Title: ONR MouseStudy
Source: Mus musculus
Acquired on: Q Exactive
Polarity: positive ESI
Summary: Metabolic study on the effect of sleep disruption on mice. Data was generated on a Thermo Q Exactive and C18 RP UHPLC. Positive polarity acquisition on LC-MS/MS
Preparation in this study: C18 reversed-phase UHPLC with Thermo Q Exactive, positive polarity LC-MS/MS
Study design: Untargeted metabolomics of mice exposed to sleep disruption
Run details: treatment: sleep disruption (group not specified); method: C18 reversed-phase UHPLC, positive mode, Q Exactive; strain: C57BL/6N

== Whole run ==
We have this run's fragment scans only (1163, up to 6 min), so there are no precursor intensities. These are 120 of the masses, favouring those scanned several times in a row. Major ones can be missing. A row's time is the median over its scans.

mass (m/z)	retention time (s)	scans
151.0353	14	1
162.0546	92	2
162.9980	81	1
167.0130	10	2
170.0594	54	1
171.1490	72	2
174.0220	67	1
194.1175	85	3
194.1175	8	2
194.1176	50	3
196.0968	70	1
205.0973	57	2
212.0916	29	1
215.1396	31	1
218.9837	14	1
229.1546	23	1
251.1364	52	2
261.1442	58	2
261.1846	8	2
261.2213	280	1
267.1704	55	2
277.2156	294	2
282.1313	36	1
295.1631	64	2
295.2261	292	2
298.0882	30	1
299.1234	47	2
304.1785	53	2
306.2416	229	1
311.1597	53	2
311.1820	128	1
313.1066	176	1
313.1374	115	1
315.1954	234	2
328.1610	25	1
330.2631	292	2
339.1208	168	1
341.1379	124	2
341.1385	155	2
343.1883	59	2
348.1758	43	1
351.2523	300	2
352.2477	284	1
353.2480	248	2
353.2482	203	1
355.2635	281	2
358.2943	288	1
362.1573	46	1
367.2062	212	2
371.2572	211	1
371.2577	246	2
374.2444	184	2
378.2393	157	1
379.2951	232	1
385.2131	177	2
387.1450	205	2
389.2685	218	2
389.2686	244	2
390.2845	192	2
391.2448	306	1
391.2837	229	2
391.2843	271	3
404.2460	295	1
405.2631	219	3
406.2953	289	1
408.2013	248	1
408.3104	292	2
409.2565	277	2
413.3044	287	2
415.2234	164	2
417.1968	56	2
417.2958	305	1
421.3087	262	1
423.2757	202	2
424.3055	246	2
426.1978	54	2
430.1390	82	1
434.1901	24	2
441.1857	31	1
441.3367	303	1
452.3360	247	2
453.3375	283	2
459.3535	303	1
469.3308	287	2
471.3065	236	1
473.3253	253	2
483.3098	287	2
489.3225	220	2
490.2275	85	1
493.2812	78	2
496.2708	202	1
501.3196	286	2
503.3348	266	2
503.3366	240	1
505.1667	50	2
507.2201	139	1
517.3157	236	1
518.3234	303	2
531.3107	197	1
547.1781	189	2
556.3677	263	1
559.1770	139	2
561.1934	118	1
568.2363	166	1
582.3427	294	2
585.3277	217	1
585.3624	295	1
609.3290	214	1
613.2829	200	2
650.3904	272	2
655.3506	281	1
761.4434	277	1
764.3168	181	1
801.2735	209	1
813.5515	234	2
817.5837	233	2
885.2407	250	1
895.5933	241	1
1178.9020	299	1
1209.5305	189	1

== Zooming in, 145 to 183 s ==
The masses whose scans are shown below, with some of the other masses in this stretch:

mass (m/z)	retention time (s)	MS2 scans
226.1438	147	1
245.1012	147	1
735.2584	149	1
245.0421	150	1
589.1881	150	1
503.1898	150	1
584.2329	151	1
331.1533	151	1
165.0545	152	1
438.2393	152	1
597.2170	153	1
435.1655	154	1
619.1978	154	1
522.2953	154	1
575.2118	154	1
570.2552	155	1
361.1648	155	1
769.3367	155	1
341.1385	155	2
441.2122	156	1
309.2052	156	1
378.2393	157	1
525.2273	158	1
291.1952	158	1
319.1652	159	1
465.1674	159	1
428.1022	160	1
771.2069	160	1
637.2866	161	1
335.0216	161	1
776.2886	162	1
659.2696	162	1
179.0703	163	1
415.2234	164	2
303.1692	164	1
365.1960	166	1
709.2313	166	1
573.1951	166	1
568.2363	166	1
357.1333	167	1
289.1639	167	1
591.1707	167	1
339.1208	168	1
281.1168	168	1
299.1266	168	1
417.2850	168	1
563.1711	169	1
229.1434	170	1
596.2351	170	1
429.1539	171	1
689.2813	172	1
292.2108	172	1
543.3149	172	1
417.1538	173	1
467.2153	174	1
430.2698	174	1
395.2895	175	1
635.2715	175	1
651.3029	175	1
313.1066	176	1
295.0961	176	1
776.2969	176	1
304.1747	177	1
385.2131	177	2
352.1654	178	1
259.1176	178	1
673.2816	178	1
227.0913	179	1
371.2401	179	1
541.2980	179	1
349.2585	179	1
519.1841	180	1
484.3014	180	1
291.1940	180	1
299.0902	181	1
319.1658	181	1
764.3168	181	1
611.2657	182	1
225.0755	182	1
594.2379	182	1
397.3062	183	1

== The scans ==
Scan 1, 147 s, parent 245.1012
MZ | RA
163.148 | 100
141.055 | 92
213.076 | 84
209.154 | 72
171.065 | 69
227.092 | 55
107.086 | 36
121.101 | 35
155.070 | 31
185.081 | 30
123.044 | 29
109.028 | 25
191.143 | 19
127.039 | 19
Tentative composition C11H17O6+.
Peak formulas, by exact mass:
  107.086 C8H11+ (loss of C3H6O6)
  109.028 C6H5O2+ (loss of C5H12O4)
  121.101 C9H13+ (loss of C2H4O6)
  123.044 C7H7O2+ (loss of C4H10O4)
  127.039 C6H7O3+ (loss of C5H10O3)
  141.055 C7H9O3+ (loss of C4H8O3)
  155.070 C8H11O3+ (loss of C3H6O3)
  171.065 C8H11O4+ (loss of C3H6O2)
  185.081 C9H13O4+ (loss of C2H4O2)
  213.076 C10H13O5+ (loss of CH4O)
  227.092 C11H15O5+ (loss of H2O)

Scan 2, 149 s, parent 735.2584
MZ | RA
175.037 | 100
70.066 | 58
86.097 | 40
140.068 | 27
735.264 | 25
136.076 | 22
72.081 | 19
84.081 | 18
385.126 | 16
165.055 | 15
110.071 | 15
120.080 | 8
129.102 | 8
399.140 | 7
By mass alone: 136.076 C8H10NO+, 129.102 C6H13N2O+, 120.080 C8H10N+, 110.071 C5H8N3+, 86.097 C5H12N+, 84.081 C5H10N+, 72.081 C4H10N+, 70.066 C4H8N+. Formula: undetermined. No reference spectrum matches.

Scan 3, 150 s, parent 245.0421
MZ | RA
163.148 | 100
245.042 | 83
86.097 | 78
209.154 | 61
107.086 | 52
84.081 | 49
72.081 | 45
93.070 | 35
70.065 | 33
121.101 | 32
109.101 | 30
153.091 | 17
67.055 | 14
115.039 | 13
By mass alone: 115.039 C5H7O3+, 93.070 C7H9+, 84.081 C5H10N+, 70.065 C4H8N+, 67.055 C5H7+. Formula: undetermined. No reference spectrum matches.

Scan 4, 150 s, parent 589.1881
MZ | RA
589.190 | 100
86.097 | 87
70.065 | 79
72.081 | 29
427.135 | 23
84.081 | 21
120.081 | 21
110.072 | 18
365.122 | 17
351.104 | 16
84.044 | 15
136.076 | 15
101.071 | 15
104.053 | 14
Precursor loses C6H10O5 to 427.135. By mass alone: 136.076 C8H10NO+, 120.081 C8H10N+, 101.071 C4H9N2O+, 86.097 C5H12N+, 84.081 C5H10N+, 84.044 C4H6NO+, 72.081 C4H10N+, 70.065 C4H8N+. Formula: undetermined. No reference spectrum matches.

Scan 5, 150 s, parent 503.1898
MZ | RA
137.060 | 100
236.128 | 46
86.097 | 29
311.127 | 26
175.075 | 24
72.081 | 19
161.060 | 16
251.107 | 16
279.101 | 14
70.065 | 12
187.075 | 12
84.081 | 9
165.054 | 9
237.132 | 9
By mass alone: 86.097 C5H12N+, 84.081 C5H10N+, 72.081 C4H10N+, 70.065 C4H8N+. Formula: undetermined. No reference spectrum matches.

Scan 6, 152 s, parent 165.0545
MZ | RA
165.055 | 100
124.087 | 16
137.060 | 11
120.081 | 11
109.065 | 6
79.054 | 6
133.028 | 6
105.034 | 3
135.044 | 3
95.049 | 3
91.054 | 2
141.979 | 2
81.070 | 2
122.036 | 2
Precursor loses CO to 137.060, CH4O to 133.028, C2H4O2 to 105.034, C3H2O3 to 79.054. By mass alone: 109.065 C7H9O+, 95.049 C6H7O+, 91.054 C7H7+, 79.054 C6H7+. Formula: undetermined. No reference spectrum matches.

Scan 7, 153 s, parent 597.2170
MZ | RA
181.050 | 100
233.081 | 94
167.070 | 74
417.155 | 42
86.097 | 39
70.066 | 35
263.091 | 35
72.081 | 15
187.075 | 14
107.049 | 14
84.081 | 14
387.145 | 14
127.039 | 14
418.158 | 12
Precursor loses C6H12O6 to 417.155. By mass alone: 127.039 C6H7O3+, 107.049 C7H7O+, 86.097 C5H12N+, 84.081 C5H10N+, 72.081 C4H10N+, 70.066 C4H8N+. Formula: undetermined. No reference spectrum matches.

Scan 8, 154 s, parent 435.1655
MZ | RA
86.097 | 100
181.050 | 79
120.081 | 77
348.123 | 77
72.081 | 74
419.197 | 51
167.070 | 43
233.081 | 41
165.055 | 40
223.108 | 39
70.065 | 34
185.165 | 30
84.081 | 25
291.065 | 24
Ranked ion formulas (unconfirmed): C23H23N4O5+, score 0.61. The first would be C23H22N4O5 as [M+H]+. Assuming C23H23N4O5+: assigned product ions: 348.123 C21H18NO4+, 291.065 C18H11O4+, 233.081 C13H13O4+, 223.108 C11H15N2O3+, 181.050 C9H9O4+, 167.070 C9H11O3+, 165.055 C9H9O3+, 120.081 C8H10N+, 86.097 C5H12N+, 84.081 C5H10N+, 72.081 C4H10N+, 70.065 C4H8N+. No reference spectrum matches.

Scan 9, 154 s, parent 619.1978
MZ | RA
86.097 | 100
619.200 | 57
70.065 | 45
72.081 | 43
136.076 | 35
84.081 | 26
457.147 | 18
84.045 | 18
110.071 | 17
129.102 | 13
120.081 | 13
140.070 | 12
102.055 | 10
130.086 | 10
Precursor loses C6H10O5 to 457.147. By mass alone: 136.076 C8H10NO+, 129.102 C6H13N2O+, 120.081 C8H10N+, 110.071 C5H8N3+, 102.055 C4H8NO2+, 86.097 C5H12N+, 84.081 C5H10N+, 84.045 C4H6NO+, 72.081 C4H10N+, 70.065 C4H8N+. Formula: undetermined. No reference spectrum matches.

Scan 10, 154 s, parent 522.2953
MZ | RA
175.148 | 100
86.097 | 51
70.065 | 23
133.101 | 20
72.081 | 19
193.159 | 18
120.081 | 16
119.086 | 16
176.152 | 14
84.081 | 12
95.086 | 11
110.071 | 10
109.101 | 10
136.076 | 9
By mass alone: 136.076 C8H10NO+, 133.101 C10H13+, 120.081 C8H10N+, 119.086 C9H11+, 109.101 C8H13+, 95.086 C7H11+, 86.097 C5H12N+, 84.081 C5H10N+, 72.081 C4H10N+, 70.065 C4H8N+. Ranked ion formulas (unconfirmed): C30H40N3O5+, score 0.17. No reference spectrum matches.

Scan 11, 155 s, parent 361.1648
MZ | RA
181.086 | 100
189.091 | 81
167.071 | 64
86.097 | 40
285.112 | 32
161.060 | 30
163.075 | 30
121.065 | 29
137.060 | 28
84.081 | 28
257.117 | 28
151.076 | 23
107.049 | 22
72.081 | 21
Possibly a dimer of the ion at 181.086. By mass alone: 121.065 C8H9O+, 107.049 C7H7O+, 86.097 C5H12N+, 84.081 C5H10N+, 72.081 C4H10N+. Ranked ion formulas (unconfirmed): C12H29N2O8S+, score 0.10. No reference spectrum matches.

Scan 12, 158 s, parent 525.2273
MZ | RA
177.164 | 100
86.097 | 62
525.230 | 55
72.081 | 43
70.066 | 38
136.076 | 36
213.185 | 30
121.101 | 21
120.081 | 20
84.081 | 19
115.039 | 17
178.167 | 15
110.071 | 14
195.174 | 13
By mass alone: 121.101 C9H13+, 120.081 C8H10N+, 115.039 C5H7O3+, 86.097 C5H12N+, 84.081 C5H10N+, 72.081 C4H10N+, 70.066 C4H8N+. Ranked ion formulas (unconfirmed): C21H37N2O13+, score 0.38. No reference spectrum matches.

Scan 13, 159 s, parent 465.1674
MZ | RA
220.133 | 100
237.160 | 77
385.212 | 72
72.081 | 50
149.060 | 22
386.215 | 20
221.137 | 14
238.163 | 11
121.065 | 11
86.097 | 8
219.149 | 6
Precursor loses SO3 to 385.212. By mass alone: 86.097 C5H12N+, 72.081 C4H10N+. Ranked ion formulas (unconfirmed): C22H29N2O7S+, score 0.09. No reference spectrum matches.

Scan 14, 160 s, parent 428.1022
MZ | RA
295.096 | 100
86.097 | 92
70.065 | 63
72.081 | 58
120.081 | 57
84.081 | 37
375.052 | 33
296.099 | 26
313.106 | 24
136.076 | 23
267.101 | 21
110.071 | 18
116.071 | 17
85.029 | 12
By mass alone: 136.076 C8H10NO+, 120.081 C8H10N+, 116.071 C5H10NO2+, 110.071 C5H8N3+, 86.097 C5H12N+, 85.029 C4H5O2+, 84.081 C5H10N+, 72.081 C4H10N+, 70.065 C4H8N+. Ranked ion formulas (unconfirmed): C19H18N5O5S+, score 0.29. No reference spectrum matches.

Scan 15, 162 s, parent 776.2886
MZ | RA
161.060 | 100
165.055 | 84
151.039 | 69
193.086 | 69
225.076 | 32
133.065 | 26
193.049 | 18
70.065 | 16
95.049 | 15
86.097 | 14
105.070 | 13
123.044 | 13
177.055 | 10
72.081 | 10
By mass alone: 105.070 C8H9+, 95.049 C6H7O+, 86.097 C5H12N+, 72.081 C4H10N+, 70.065 C4H8N+. Formula: undetermined. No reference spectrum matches.

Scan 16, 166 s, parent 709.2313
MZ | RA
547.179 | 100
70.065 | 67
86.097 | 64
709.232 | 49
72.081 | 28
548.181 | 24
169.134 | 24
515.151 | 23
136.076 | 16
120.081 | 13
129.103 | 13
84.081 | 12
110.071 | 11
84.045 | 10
Precursor loses C6H10O5 to 547.179. By mass alone: 169.134 C9H17N2O+, 136.076 C8H10NO+, 129.103 C6H13N2O+, 120.081 C8H10N+, 110.071 C5H8N3+, 86.097 C5H12N+, 84.081 C5H10N+, 84.045 C4H6NO+, 72.081 C4H10N+, 70.065 C4H8N+. Formula: undetermined. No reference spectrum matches.

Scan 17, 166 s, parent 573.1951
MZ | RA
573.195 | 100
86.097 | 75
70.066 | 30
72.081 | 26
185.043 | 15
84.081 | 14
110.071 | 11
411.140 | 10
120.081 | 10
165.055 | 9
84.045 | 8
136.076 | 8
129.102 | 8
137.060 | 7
By mass alone: 136.076 C8H10NO+, 120.081 C8H10N+, 86.097 C5H12N+, 84.081 C5H10N+, 84.045 C4H6NO+, 72.081 C4H10N+, 70.066 C4H8N+. Formula: undetermined. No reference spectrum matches.

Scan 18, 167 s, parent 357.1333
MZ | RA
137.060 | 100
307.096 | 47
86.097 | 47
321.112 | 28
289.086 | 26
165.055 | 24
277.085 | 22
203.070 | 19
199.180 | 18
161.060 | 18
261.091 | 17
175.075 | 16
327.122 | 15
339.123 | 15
Precursor loses H2O to 339.123, CH2O to 327.122, 2 H2O to 321.112. By mass alone: 86.097 C5H12N+. Formula: undetermined. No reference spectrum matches.

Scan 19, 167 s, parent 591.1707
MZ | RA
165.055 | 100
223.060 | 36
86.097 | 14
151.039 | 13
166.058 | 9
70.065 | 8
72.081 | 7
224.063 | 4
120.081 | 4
By mass alone: 86.097 C5H12N+, 72.081 C4H10N+, 70.065 C4H8N+. Formula: undetermined. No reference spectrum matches.

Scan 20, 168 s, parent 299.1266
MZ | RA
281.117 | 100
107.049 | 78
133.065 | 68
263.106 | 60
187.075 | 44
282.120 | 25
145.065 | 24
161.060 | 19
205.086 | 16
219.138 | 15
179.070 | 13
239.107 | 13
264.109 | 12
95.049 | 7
Formula C18H18O4, ion [M+H]+. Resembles Enterolactone (O=C1OCC(Cc2cccc(O)c2)C1Cc1cccc(O)c1) but not peak for peak; possibly an isomer. Compound class: Furanoid lignans.
Peak formulas, by exact mass:
  107.049 C7H7O+ (loss of C11H12O3)
  133.065 C9H9O+ (loss of C9H10O3)
  145.065 C10H9O+ (loss of C8H10O3)
  161.060 C10H9O2+ (loss of C8H10O2)
  179.070 C10H11O3+ (loss of C8H8O)
  187.075 C12H11O2+ (loss of C6H8O2)
  205.086 C12H13O3+ (loss of C6H6O)
  239.107 C16H15O2+ (loss of C2H4O2)
  263.106 C18H15O2+ (loss of 2 H2O)
  281.117 C18H17O3+ (loss of H2O)

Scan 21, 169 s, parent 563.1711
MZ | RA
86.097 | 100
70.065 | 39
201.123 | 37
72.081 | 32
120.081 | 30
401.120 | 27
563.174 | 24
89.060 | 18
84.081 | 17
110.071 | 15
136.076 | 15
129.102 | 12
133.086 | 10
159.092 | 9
Precursor loses C6H10O5 to 401.120. By mass alone: 159.092 C10H11N2+, 120.081 C8H10N+, 110.071 C5H8N3+, 89.060 C4H9O2+, 86.097 C5H12N+, 84.081 C5H10N+, 72.081 C4H10N+, 70.065 C4H8N+. Formula: undetermined. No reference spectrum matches.

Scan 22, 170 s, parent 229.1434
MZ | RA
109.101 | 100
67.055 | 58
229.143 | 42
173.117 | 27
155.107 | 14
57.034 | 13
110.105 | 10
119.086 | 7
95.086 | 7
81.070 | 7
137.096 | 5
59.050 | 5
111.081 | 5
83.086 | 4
C12H21O4+; most likely C12H20O4 as [M+H]+. No structure assigned.
Peak formulas, by exact mass:
  57.034 C3H5O+ (loss of C9H16O3)
  59.050 C3H7O+ (loss of C9H14O3)
  67.055 C5H7+ (loss of C7H14O4)
  81.070 C6H9+ (loss of C6H12O4)
  83.086 C6H11+ (loss of C6H10O4)
  95.086 C7H11+ (loss of C5H10O4)
  109.101 C8H13+ (loss of C4H8O4)
  111.081 C7H11O+ (loss of C5H10O3)
  119.086 C9H11+
  137.096 C9H13O+ (loss of C3H8O3)
  155.107 C9H15O2+ (loss of C3H6O2)
  173.117 C9H17O3+ (loss of C3H4O)
  229.143 C12H21O4+ precursor

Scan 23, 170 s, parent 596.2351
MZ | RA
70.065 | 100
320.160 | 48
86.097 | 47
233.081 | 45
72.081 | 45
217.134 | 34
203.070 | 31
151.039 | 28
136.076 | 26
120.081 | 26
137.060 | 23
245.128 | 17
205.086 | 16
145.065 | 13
Tentative composition C28H38NO13+.
Peak formulas, by exact mass:
  137.060 C8H9O2+
  145.065 C10H9O+
  151.039 C8H7O3+
  203.070 C12H11O3+
  205.086 C12H13O3+
  233.081 C13H13O4+
  320.160 C18H24O5+•

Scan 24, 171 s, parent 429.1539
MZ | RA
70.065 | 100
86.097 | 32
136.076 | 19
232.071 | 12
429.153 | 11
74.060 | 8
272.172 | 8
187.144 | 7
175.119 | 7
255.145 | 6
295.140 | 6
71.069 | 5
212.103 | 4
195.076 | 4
By mass alone: 136.076 C8H10NO+, 86.097 C5H12N+, 74.060 C3H8NO+, 70.065 C4H8N+. Formula: undetermined. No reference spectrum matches.

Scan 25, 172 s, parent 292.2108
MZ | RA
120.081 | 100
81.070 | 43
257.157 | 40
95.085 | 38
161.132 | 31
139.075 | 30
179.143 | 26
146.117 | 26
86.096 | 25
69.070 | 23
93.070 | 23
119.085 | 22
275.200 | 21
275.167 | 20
Composition C14H30NO5+; not identified further. This scan alone may not settle the call.
Peak formulas, by exact mass:
  69.070 C5H9+
  81.070 C6H9+
  93.070 C7H9+
  95.085 C7H11+
  119.085 C9H11+
  139.075 C8H11O2+
  161.132 C12H17+
  179.143 C12H19O+

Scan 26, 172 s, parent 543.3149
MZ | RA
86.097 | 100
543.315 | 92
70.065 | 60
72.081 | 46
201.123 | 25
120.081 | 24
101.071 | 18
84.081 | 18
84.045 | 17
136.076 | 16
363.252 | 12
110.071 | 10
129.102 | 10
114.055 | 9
Precursor loses C6H12O6 to 363.252. By mass alone: 129.102 C6H13N2O+, 120.081 C8H10N+, 114.055 C5H8NO2+, 101.071 C4H9N2O+, 86.097 C5H12N+, 84.081 C5H10N+, 84.045 C4H6NO+, 72.081 C4H10N+, 70.065 C4H8N+. Formula: undetermined. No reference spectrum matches.

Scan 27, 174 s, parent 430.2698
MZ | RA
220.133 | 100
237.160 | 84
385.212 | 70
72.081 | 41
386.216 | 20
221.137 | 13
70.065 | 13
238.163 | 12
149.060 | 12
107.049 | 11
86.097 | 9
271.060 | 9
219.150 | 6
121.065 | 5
Precursor loses C2H7N to 385.212. By mass alone: 121.065 C8H9O+, 86.097 C5H12N+, 72.081 C4H10N+, 70.065 C4H8N+. Ranked ion formulas (unconfirmed): C24H36N3O4+, score 0.21. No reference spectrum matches.

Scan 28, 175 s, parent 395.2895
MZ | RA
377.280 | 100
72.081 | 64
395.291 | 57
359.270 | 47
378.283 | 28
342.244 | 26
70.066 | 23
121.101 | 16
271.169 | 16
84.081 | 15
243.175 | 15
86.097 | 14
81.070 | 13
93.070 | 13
C22H39N2O4+; most likely C22H38N2O4 as [M+H]+. No structure assigned.
Peak formulas, by exact mass:
  70.066 C4H8N+
  72.081 C4H10N+
  81.070 C6H9+
  84.081 C5H10N+
  86.097 C5H12N+
  93.070 C7H9+
  121.101 C9H13+
  342.244 C22H32NO2+ (loss of 2 H2O + NH3)
  359.270 C22H35N2O2+ (loss of 2 H2O)
  377.280 C22H37N2O3+ (loss of H2O)
  395.291 C22H39N2O4+ precursor

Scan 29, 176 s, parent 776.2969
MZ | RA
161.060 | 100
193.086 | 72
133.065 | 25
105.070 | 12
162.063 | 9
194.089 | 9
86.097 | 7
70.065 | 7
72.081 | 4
Tentative composition C34H50NO19+.
Peak formulas, by exact mass:
  105.070 C8H9+
  133.065 C9H9O+
  161.060 C10H9O2+
  193.086 C11H13O3+

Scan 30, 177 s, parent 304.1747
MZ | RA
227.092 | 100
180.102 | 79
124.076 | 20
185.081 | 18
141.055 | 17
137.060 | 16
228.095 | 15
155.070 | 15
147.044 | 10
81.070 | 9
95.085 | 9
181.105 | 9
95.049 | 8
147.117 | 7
Tentative composition C14H26NO6+. This spectrum alone may not be enough to confirm it.
Peak formulas, by exact mass:
  81.070 C6H9+
  95.049 C6H7O+
  95.085 C7H11+
  137.060 C8H9O2+
  141.055 C7H9O3+ (loss of C7H17NO3)
  147.044 C9H7O2+
  147.117 C11H15+
  155.070 C8H11O3+ (loss of C6H15NO3)
  185.081 C9H13O4+ (loss of C5H13NO2)
  227.092 C11H15O5+

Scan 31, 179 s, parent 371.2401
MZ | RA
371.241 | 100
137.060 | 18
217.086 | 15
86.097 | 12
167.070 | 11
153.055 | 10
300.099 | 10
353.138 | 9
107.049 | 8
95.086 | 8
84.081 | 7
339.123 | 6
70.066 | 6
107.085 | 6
By mass alone: 153.055 C8H9O3+, 107.085 C8H11+, 107.049 C7H7O+, 95.086 C7H11+, 86.097 C5H12N+, 84.081 C5H10N+, 70.066 C4H8N+. Formula: undetermined. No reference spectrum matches.

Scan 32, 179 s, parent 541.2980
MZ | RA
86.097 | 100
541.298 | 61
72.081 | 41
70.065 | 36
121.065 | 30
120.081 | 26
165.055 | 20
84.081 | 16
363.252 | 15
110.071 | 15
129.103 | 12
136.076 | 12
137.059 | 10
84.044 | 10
By mass alone: 136.076 C8H10NO+, 129.103 C6H13N2O+, 121.065 C8H9O+, 120.081 C8H10N+, 86.097 C5H12N+, 84.081 C5H10N+, 84.044 C4H6NO+, 72.081 C4H10N+, 70.065 C4H8N+. Formula: undetermined. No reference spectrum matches.

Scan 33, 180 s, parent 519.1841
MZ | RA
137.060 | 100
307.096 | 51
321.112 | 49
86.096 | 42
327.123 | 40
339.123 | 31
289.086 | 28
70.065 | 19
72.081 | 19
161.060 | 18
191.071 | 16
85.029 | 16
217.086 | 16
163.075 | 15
Precursor loses C6H12O6 to 339.123. By mass alone: 86.096 C5H12N+, 85.029 C4H5O2+, 72.081 C4H10N+, 70.065 C4H8N+. Formula: undetermined. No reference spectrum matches.

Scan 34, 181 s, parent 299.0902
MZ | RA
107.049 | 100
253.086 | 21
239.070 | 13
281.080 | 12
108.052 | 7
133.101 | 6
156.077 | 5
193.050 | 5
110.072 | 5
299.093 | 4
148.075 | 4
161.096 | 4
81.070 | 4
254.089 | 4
C17H15O5+; most likely C17H14O5 as [M+H]+. No structure assigned.
Chance of each structure for C17H14O5 [M+H]+:
  O=C1C=C(c2ccc(O)cc2O)C(Cc2ccc(O)cc2)O1 50%
  Eutypoid D, O=C1OCC(Cc2ccc(O)cc2)=C1c1cc(O)cc(O)c1 4%
  O=C(O)C=C1c2ccc(O)cc2OC1Cc1ccc(O)cc1 4%
  something else 42%
Peak formulas, by exact mass:
  107.049 C7H7O+ (loss of C10H8O4)
  193.050 C10H9O4+ (loss of C7H6O)
  239.070 C15H11O3+ (loss of C2H4O2)
  253.086 C16H13O3+ (loss of CH2O2)
  281.080 C17H13O4+ (loss of H2O)
  299.093 C17H15O5+ precursor

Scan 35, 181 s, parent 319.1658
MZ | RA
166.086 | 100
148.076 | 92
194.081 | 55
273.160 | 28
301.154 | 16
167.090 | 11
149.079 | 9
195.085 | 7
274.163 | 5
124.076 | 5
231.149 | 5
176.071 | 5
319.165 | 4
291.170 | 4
C17H23N2O4+; most likely C17H22N2O4 as [M+H]+. No structure assigned.
Peak formulas, by exact mass:
  124.076 C7H10NO+ (loss of C10H13NO3)
  148.076 C9H10NO+ (loss of C8H13NO3)
  166.086 C9H12NO2+ (loss of C8H11NO2)
  176.071 C10H10NO2+ (loss of C7H13NO2)
  194.081 C10H12NO3+ (loss of C7H11NO)
  231.149 C14H19N2O+ (loss of C3H4O3)
  273.160 C16H21N2O2+ (loss of CH2O2)
  301.154 C17H21N2O3+ (loss of H2O)
  319.165 C17H23N2O4+ precursor

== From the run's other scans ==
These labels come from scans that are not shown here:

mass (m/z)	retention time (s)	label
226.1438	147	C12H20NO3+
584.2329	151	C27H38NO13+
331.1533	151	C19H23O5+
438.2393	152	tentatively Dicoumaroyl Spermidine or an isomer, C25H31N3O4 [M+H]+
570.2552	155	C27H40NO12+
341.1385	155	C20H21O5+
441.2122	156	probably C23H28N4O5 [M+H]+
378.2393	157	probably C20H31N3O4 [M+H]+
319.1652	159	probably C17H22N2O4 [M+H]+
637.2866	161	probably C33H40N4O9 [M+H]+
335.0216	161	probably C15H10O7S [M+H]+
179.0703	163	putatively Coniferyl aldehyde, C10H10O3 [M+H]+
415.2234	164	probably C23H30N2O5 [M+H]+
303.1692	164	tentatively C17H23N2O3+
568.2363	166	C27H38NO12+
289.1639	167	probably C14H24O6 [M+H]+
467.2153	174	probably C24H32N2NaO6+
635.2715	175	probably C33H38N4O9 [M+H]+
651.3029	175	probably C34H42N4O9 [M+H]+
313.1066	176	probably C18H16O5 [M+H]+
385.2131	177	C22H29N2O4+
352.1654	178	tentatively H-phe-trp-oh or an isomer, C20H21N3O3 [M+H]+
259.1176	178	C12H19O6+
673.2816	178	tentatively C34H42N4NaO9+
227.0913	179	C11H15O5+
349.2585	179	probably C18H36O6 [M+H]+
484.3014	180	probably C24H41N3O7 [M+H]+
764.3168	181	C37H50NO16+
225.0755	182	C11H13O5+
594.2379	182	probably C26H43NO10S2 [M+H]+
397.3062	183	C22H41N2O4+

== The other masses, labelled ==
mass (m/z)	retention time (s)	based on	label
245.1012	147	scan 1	tentatively C11H17O6+
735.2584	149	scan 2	not assigned
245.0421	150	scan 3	not assigned
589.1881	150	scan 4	not assigned
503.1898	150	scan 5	not assigned
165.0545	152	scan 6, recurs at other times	not assigned (perhaps background, or a peak's tail)
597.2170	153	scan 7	not assigned
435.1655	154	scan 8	not assigned
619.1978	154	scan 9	not assigned
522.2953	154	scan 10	not assigned
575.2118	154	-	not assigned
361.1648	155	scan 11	not assigned
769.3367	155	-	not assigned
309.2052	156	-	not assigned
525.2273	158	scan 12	not assigned
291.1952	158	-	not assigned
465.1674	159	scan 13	not assigned
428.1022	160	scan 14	not assigned
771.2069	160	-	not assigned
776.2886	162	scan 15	not assigned
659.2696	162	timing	probably [M+Na]+ of the molecule that gives 637.2866 (C33H40N4O9)
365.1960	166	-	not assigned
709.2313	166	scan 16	not assigned
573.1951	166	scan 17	not assigned
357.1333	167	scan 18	not assigned
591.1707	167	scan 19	not assigned
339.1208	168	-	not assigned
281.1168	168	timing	probably [M+H-H2O]+ of the molecule that gives 299.1266 (tentatively Enterolactone or an isomer)
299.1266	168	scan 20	tentatively Enterolactone or an isomer, C18H18O4 [M+H]+
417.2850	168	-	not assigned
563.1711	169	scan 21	not assigned
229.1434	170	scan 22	probably C12H20O4 [M+H]+
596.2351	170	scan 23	tentatively C28H38NO13+
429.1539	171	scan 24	not assigned
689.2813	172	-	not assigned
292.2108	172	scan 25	probably C14H30NO5+
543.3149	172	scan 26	not assigned
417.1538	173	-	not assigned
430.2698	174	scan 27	not assigned
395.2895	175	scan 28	probably C22H38N2O4 [M+H]+
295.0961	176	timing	probably [M+H-H2O]+ of the molecule that gives 313.1066 (C18H16O5)
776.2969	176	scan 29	tentatively C34H50NO19+
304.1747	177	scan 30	tentatively C14H26NO6+
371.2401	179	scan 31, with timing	probably [M+Na]+ of the molecule that gives 349.2585 (C18H36O6)
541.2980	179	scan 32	not assigned
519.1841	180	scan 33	not assigned
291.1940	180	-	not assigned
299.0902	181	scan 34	probably C17H14O5 [M+H]+
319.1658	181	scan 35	probably C17H22N2O4 [M+H]+
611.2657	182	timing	probably [M+NH4]+ of the molecule that gives 594.2379 (C26H43NO10S2)

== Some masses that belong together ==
- At 161 s, 2 masses probably come from one molecule, C33H40N4O9: 637.2866 [M+H]+ and 659.2696 [M+Na]+.
- At 168 s, 2 masses probably come from one molecule, tentatively Enterolactone or an isomer (C18H18O4): 299.1266 [M+H]+ and 281.1168 [M+H-H2O]+.
- At 176 s, 2 masses probably come from one molecule, C18H16O5: 313.1066 [M+H]+ and 295.0961 [M+H-H2O]+.
- At 179 s, 2 masses probably come from one molecule, C18H36O6: 349.2585 [M+H]+ and 371.2401 [M+Na]+.
- At 182 s, 2 masses probably come from one molecule, C26H43NO10S2: 594.2379 [M+H]+ and 611.2657 [M+NH4]+.